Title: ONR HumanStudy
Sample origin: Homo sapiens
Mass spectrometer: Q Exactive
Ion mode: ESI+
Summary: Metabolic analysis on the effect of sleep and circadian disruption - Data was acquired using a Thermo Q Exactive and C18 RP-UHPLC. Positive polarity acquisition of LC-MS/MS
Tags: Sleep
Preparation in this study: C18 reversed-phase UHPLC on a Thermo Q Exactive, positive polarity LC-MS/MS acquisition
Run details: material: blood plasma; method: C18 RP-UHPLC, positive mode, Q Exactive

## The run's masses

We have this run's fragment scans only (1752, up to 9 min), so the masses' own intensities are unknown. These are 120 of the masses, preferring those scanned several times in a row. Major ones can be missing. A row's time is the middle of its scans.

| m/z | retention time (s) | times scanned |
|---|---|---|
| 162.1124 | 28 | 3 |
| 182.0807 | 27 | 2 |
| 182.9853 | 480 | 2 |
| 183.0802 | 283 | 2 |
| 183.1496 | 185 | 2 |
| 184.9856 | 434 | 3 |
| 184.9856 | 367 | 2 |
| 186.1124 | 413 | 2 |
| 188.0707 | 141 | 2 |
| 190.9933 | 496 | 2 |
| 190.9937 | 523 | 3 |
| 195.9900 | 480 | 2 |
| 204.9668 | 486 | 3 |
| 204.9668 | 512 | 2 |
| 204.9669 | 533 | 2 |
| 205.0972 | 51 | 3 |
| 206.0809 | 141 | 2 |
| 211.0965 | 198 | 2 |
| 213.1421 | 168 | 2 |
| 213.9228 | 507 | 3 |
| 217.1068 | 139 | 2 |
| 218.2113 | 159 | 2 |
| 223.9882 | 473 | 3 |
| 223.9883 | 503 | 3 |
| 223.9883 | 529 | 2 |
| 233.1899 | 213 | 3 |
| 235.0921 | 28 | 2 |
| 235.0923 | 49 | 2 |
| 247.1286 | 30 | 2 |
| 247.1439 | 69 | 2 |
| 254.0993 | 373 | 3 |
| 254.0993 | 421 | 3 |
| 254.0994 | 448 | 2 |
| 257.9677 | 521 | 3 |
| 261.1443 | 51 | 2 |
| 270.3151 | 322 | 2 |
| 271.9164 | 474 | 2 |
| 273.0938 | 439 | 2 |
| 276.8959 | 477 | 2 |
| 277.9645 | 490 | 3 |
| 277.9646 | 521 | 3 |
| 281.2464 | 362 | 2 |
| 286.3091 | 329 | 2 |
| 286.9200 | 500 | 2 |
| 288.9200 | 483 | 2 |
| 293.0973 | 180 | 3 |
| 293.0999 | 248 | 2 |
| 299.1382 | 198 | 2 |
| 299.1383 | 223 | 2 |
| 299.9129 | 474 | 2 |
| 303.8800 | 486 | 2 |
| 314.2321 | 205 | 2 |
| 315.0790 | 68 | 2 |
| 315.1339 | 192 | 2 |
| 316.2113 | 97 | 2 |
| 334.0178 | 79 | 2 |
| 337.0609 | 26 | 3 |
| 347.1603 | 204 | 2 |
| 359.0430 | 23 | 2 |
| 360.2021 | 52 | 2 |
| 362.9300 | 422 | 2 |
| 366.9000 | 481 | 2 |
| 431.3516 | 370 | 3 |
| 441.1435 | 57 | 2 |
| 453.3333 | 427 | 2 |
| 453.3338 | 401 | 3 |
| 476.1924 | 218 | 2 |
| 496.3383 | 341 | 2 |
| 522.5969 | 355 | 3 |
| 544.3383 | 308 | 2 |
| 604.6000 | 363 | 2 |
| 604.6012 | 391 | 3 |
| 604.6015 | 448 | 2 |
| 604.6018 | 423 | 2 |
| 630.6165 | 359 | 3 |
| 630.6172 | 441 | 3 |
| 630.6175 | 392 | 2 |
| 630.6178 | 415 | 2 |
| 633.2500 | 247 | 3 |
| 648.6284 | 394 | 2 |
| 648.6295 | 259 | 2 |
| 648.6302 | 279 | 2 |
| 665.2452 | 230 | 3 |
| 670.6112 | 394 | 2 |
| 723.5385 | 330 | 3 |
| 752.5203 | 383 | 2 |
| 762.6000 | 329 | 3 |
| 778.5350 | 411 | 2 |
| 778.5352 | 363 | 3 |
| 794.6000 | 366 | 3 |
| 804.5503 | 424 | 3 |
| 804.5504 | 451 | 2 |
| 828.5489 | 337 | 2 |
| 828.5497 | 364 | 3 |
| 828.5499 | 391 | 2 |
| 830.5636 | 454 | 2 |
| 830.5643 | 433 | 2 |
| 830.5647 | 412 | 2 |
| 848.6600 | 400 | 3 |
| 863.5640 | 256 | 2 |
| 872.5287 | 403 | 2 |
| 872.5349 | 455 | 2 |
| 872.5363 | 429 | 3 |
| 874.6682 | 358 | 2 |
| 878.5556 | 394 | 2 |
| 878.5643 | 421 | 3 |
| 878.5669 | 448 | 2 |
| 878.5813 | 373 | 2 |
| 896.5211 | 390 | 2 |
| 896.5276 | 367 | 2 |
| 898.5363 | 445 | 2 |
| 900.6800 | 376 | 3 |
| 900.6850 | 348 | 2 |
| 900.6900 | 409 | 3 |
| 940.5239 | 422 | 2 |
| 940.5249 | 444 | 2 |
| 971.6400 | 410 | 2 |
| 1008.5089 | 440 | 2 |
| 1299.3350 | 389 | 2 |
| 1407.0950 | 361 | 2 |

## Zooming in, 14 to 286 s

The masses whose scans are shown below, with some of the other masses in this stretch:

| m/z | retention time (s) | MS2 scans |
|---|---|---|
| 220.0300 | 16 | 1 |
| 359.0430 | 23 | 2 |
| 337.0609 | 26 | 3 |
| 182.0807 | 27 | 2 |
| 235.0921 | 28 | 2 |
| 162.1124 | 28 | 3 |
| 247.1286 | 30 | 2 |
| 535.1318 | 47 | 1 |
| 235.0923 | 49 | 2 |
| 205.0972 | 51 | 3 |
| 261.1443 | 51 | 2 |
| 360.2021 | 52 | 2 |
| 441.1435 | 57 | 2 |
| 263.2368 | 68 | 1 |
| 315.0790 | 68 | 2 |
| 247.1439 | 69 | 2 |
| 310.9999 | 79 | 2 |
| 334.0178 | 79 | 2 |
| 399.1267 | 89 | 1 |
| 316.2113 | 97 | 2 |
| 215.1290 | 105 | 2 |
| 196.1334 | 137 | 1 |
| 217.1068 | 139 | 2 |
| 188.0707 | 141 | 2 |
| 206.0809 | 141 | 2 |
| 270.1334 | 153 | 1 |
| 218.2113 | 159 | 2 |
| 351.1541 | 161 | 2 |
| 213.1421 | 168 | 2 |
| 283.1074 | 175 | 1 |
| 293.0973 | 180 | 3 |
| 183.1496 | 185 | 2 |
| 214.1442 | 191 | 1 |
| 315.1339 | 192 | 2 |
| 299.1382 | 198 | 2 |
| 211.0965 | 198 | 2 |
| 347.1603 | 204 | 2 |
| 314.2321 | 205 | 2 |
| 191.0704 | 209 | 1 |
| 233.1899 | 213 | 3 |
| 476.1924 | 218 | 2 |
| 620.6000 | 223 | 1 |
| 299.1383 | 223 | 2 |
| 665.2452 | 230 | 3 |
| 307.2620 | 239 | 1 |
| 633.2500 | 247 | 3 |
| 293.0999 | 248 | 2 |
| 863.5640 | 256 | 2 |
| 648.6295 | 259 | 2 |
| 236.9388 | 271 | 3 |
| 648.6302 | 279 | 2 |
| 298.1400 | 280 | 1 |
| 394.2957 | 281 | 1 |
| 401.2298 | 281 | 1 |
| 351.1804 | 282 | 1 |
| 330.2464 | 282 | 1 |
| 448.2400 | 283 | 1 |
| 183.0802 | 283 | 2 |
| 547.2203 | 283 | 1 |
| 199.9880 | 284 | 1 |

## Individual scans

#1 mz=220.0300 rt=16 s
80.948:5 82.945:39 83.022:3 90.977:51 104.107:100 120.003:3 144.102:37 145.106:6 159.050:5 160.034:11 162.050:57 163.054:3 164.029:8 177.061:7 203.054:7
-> No confident formula. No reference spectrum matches.

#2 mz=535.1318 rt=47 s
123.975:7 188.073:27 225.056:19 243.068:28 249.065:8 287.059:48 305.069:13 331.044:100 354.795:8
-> Formula candidates: C23H27N4O7S2+ 0.08. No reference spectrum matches.

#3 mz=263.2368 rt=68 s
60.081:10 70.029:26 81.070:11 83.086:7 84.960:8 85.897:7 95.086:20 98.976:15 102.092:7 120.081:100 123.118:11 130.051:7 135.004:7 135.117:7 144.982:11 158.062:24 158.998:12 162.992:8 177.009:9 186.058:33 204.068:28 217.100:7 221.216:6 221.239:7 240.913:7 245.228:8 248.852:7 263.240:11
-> Low-mass fragments fit 135.117 C10H15+, 95.086 C7H11+, 83.086 C6H11+, 81.070 C6H9+, 60.081 C3H10N+. No confident formula. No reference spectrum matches.

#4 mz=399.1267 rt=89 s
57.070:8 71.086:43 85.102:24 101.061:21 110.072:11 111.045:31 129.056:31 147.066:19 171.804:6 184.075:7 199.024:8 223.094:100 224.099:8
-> Tentative composition C16H24NaO10+. This ion alone may not settle the call. Estimated probability 0.71.
Peak assignments: 223.094 C10H16NaO4+; 199.024 C8H7O6+; 147.066 C6H11O4+; 101.061 C5H9O2+; 85.102 C6H13+; 71.086 C5H11+; 57.070 C4H9+

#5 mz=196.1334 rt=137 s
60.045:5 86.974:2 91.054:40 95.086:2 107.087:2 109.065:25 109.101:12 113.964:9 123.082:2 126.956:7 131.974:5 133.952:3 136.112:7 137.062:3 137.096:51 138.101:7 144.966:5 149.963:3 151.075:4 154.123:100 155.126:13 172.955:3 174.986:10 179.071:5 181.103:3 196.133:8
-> Composition C11H18NO2+; not identified further. Estimated probability 0.95.
Peak assignments: 196.133 C11H18NO2+ (precursor); 154.123 C9H16NO+ (loss of C2H2O); 151.075 C9H11O2+ (loss of C2H7N); 137.096 C9H13O+ (loss of C2H5NO); 136.112 C9H14N+ (loss of C2H4O2); 109.101 C8H13+ (loss of C3H5NO2); 109.065 C7H9O+ (loss of C4H9NO); 91.054 C7H7+; 60.045 C2H6NO+

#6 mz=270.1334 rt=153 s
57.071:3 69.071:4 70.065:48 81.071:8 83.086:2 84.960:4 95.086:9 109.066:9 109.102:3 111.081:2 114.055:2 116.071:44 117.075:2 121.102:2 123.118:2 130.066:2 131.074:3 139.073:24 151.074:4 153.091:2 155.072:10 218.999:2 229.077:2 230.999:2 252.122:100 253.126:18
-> Likely formula C13H19NO5 ([M+H]+, ion C13H20NO5+). Estimated probability 0.96.
Peak assignments: 252.122 C13H18NO4+ (loss of H2O); 116.071 C5H10NO2+; 95.086 C7H11+; 81.071 C6H9+; 70.065 C4H8N+
Chance of each structure for C13H19NO5 [M+H]+: O=C(O)C1CCCCC1C(=O)N1CCCC1C(=O)O (in silico), p=0.18; something else, p=0.82

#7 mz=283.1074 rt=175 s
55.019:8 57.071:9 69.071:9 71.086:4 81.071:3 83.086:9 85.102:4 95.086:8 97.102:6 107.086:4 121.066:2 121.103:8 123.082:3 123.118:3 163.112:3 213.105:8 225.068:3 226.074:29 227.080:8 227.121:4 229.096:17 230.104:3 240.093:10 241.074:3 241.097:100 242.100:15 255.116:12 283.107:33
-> Composition C16H15N2O3+; not identified further. This ion alone may not settle the call. Estimated probability 0.91.
Peak assignments: 283.107 C16H15N2O3+ (precursor); 241.097 C14H13N2O2+ (loss of C2H2O); 229.096 C13H13N2O2+ (loss of C3H2O); 227.080 C13H11N2O2+ (loss of C3H4O); 226.074 C13H10N2O2+•; 107.086 C8H11+; 69.071 C5H9+; 57.071 C4H9+; 55.019 C3H3O+

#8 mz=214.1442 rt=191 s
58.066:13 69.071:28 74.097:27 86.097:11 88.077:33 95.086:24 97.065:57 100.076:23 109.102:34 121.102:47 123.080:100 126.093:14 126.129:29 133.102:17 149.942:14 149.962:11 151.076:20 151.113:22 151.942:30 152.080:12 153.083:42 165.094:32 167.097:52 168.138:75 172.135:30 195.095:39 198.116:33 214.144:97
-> Likely formula C11H19NO3 ([M+H]+, ion C11H20NO3+).

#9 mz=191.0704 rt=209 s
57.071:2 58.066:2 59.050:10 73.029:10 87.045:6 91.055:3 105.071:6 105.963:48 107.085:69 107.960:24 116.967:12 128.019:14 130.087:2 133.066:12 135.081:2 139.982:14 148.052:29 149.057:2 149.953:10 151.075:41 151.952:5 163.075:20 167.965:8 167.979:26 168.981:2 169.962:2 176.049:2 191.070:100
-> Composition C11H11O3+; not identified further. Estimated probability 0.90.
Peak assignments: 191.070 C11H11O3+ (precursor); 163.075 C10H11O2+ (loss of CO); 148.052 C9H8O2+•; 107.085 C8H11+ (loss of C3O3); 105.071 C8H9+ (loss of C3H2O3); 91.055 C7H7+; 87.045 C4H7O2+; 73.029 C3H5O2+; 59.050 C3H7O+

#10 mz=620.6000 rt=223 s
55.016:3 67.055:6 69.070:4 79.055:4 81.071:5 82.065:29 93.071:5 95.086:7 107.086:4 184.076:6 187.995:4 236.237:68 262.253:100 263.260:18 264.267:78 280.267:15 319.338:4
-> Likely formula C40H77NO3 ([M+H]+, ion C40H78NO3+). Estimated probability 0.94.
Peak assignments: 264.267 C18H34N+; 262.253 C18H32N+; 236.237 C16H30N+; 107.086 C8H11+; 95.086 C7H11+; 93.071 C7H9+; 82.065 C5H8N+; 81.071 C6H9+; 79.055 C6H7+; 67.055 C5H7+

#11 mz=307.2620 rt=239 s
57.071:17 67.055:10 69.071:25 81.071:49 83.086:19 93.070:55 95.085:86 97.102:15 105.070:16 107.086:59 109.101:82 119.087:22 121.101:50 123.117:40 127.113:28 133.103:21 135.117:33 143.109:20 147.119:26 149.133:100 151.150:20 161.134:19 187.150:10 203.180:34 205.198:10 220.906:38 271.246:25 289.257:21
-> Likely formula C20H34O2 ([M+H]+, ion C20H35O2+). Estimated probability 0.81.
Peak assignments: 203.180 C15H23+; 149.133 C11H17+; 135.117 C10H15+; 123.117 C9H15+; 121.101 C9H13+; 109.101 C8H13+; 107.086 C8H11+; 105.070 C8H9+; 97.102 C7H13+; 95.085 C7H11+; 93.070 C7H9+; 83.086 C6H11+; 81.071 C6H9+; 69.071 C5H9+; 67.055 C5H7+; 57.071 C4H9+

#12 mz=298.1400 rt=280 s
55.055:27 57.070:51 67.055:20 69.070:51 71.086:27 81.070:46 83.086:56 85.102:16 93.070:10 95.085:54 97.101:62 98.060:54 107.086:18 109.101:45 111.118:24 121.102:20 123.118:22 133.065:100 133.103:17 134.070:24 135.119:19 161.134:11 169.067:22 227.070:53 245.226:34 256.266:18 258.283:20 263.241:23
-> Low-mass fragments fit 109.101 C8H13+, 98.060 C5H8NO+, 97.101 C7H13+, 95.085 C7H11+, 93.070 C7H9+, 85.102 C6H13+, 83.086 C6H11+, 81.070 C6H9+, 71.086 C5H11+, 69.070 C5H9+, 57.070 C4H9+. No confident formula. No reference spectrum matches.

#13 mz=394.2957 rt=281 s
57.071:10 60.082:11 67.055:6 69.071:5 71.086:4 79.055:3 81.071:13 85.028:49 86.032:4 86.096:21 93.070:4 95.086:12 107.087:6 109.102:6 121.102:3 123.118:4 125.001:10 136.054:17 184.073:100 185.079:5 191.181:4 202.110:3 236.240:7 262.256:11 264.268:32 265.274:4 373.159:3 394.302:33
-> Low-mass fragments fit 109.102 C8H13+, 86.096 C5H12N+, 85.028 C4H5O2+, 81.071 C6H9+, 69.071 C5H9+, 67.055 C5H7+, 57.071 C4H9+. Often a marker: 85.028 (the acylcarnitine marker); isomers are possible. No confident formula. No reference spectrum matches.

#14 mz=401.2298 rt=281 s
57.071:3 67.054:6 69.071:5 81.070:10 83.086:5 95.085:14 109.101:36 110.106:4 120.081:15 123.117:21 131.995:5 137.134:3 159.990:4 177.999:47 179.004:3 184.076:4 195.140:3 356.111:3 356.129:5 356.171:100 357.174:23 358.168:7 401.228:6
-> Mass differences fit C2H7N to 356.171. Low-mass fragments fit 123.117 C9H15+, 120.081 C8H10N+, 109.101 C8H13+, 95.085 C7H11+, 83.086 C6H11+, 81.070 C6H9+, 67.054 C5H7+. No confident formula. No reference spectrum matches.

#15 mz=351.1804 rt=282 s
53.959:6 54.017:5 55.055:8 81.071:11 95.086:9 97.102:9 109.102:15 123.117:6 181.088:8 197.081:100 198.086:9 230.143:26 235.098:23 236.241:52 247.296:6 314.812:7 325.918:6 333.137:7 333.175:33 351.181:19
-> Tentative composition C19H27O6+. This spectrum alone may not be enough to confirm it.

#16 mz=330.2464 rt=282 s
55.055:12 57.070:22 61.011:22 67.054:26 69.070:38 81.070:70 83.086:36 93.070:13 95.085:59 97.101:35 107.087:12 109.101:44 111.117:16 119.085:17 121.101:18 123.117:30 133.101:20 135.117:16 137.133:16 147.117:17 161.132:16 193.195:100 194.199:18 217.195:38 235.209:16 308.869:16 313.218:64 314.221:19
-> Formula candidates: C18H36NO2S+ 0.53. The first would be C18H35NO2S as [M+H]+. Assuming C18H36NO2S+: fragments: 313.218 C18H33O2S+, 217.195 C16H25+, 193.195 C14H25+, 161.132 C12H17+, 147.117 C11H15+, 137.133 C10H17+, 135.117 C10H15+, 133.101 C10H13+, 123.117 C9H15+, 121.101 C9H13+, 119.085 C9H11+, 111.117 C8H15+, 109.101 C8H13+, 97.101 C7H13+, 95.085 C7H11+, 93.070 C7H9+, 83.086 C6H11+, 81.070 C6H9+, 69.070 C5H9+, 67.054 C5H7+, 61.011 C2H5S+, 57.070 C4H9+, 55.055 C4H7+. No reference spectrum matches.

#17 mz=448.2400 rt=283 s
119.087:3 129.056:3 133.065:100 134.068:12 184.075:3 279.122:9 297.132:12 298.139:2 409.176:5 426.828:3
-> No confident formula. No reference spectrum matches.

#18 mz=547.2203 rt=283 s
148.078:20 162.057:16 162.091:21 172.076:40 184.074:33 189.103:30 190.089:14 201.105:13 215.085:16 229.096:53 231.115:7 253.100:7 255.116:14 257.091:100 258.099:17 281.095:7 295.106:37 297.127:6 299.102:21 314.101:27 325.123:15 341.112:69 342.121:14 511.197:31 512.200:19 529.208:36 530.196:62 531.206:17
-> Mass differences fit H2O to 529.208, 2 H2O to 511.197. Formula candidates: C32H32N2NaO5+ 0.14; C28H36ClN2O7+ 0.11. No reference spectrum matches.

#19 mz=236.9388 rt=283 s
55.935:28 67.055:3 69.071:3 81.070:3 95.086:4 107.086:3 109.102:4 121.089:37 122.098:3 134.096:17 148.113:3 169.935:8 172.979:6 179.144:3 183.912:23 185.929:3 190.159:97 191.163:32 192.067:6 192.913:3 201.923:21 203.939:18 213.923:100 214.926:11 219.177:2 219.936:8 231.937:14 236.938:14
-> Reads as iron adduct ion (FeC4H7NO5S+). Estimated probability 0.70.

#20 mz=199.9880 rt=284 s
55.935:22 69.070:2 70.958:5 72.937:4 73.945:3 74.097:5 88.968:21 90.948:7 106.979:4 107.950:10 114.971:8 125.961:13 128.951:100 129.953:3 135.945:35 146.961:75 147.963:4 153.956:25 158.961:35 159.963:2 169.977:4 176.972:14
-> Likely inorganic or metal-containing ion. Estimated probability 0.80.

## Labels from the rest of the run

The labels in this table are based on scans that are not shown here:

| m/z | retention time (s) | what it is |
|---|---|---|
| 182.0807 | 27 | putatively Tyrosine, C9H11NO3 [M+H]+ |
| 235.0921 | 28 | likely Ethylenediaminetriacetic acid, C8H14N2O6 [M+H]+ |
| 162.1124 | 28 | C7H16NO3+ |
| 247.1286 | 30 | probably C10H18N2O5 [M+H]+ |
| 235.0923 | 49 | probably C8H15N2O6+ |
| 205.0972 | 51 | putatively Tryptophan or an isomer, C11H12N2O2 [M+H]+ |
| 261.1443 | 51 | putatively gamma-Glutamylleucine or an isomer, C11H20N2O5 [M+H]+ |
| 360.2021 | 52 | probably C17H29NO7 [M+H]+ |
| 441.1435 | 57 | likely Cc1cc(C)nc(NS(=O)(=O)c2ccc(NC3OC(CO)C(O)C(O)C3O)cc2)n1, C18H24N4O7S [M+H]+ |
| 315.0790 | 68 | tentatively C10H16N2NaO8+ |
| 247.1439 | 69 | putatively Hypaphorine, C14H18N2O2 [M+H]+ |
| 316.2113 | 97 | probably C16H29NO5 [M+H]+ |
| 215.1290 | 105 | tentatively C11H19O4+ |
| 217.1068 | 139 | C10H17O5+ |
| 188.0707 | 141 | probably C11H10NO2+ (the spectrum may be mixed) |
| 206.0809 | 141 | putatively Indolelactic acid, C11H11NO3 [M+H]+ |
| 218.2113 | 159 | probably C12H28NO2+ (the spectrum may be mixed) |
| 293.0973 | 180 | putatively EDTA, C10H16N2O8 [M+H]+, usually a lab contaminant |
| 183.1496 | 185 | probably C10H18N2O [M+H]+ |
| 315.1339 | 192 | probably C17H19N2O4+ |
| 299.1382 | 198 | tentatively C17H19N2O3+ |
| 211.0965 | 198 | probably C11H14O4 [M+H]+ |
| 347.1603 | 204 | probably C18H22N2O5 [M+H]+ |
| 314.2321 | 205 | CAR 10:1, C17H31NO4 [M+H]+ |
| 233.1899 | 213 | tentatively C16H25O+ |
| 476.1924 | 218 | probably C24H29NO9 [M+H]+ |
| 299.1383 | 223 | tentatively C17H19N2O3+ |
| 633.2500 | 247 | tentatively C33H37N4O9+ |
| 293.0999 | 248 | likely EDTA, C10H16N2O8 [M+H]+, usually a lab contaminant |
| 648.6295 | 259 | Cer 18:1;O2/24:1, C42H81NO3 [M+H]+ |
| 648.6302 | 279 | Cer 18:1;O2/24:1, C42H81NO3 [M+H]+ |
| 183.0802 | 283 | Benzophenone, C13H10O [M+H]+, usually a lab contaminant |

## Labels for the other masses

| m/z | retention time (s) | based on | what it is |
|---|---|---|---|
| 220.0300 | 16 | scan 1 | unlabelled |
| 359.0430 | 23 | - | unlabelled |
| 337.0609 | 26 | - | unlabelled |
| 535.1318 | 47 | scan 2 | unlabelled |
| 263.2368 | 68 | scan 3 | unlabelled |
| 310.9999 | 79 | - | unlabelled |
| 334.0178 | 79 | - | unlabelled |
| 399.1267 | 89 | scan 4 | tentatively C16H24NaO10+ |
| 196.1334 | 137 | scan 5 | C11H18NO2+ |
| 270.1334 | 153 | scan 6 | probably C13H19NO5 [M+H]+ |
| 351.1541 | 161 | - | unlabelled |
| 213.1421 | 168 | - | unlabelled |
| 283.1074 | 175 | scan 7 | probably C16H15N2O3+ |
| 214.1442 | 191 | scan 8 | probably C11H19NO3 [M+H]+ |
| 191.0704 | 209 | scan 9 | C11H11O3+ |
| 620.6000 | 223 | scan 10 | probably C40H77NO3 [M+H]+ |
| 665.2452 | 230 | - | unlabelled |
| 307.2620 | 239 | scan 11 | probably C20H34O2 [M+H]+ |
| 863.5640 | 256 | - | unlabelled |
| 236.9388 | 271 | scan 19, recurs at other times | probably an iron adduct ion (perhaps background, or a peak's tail) |
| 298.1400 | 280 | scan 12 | unlabelled |
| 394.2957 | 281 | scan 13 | unlabelled |
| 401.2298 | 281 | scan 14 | unlabelled |
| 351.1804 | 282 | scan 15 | tentatively C19H27O6+ |
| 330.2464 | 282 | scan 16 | unlabelled |
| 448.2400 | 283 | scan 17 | unlabelled |
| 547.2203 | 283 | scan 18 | unlabelled |
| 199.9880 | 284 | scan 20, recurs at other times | probably an inorganic or metal-containing ion (perhaps background, or a peak's tail) |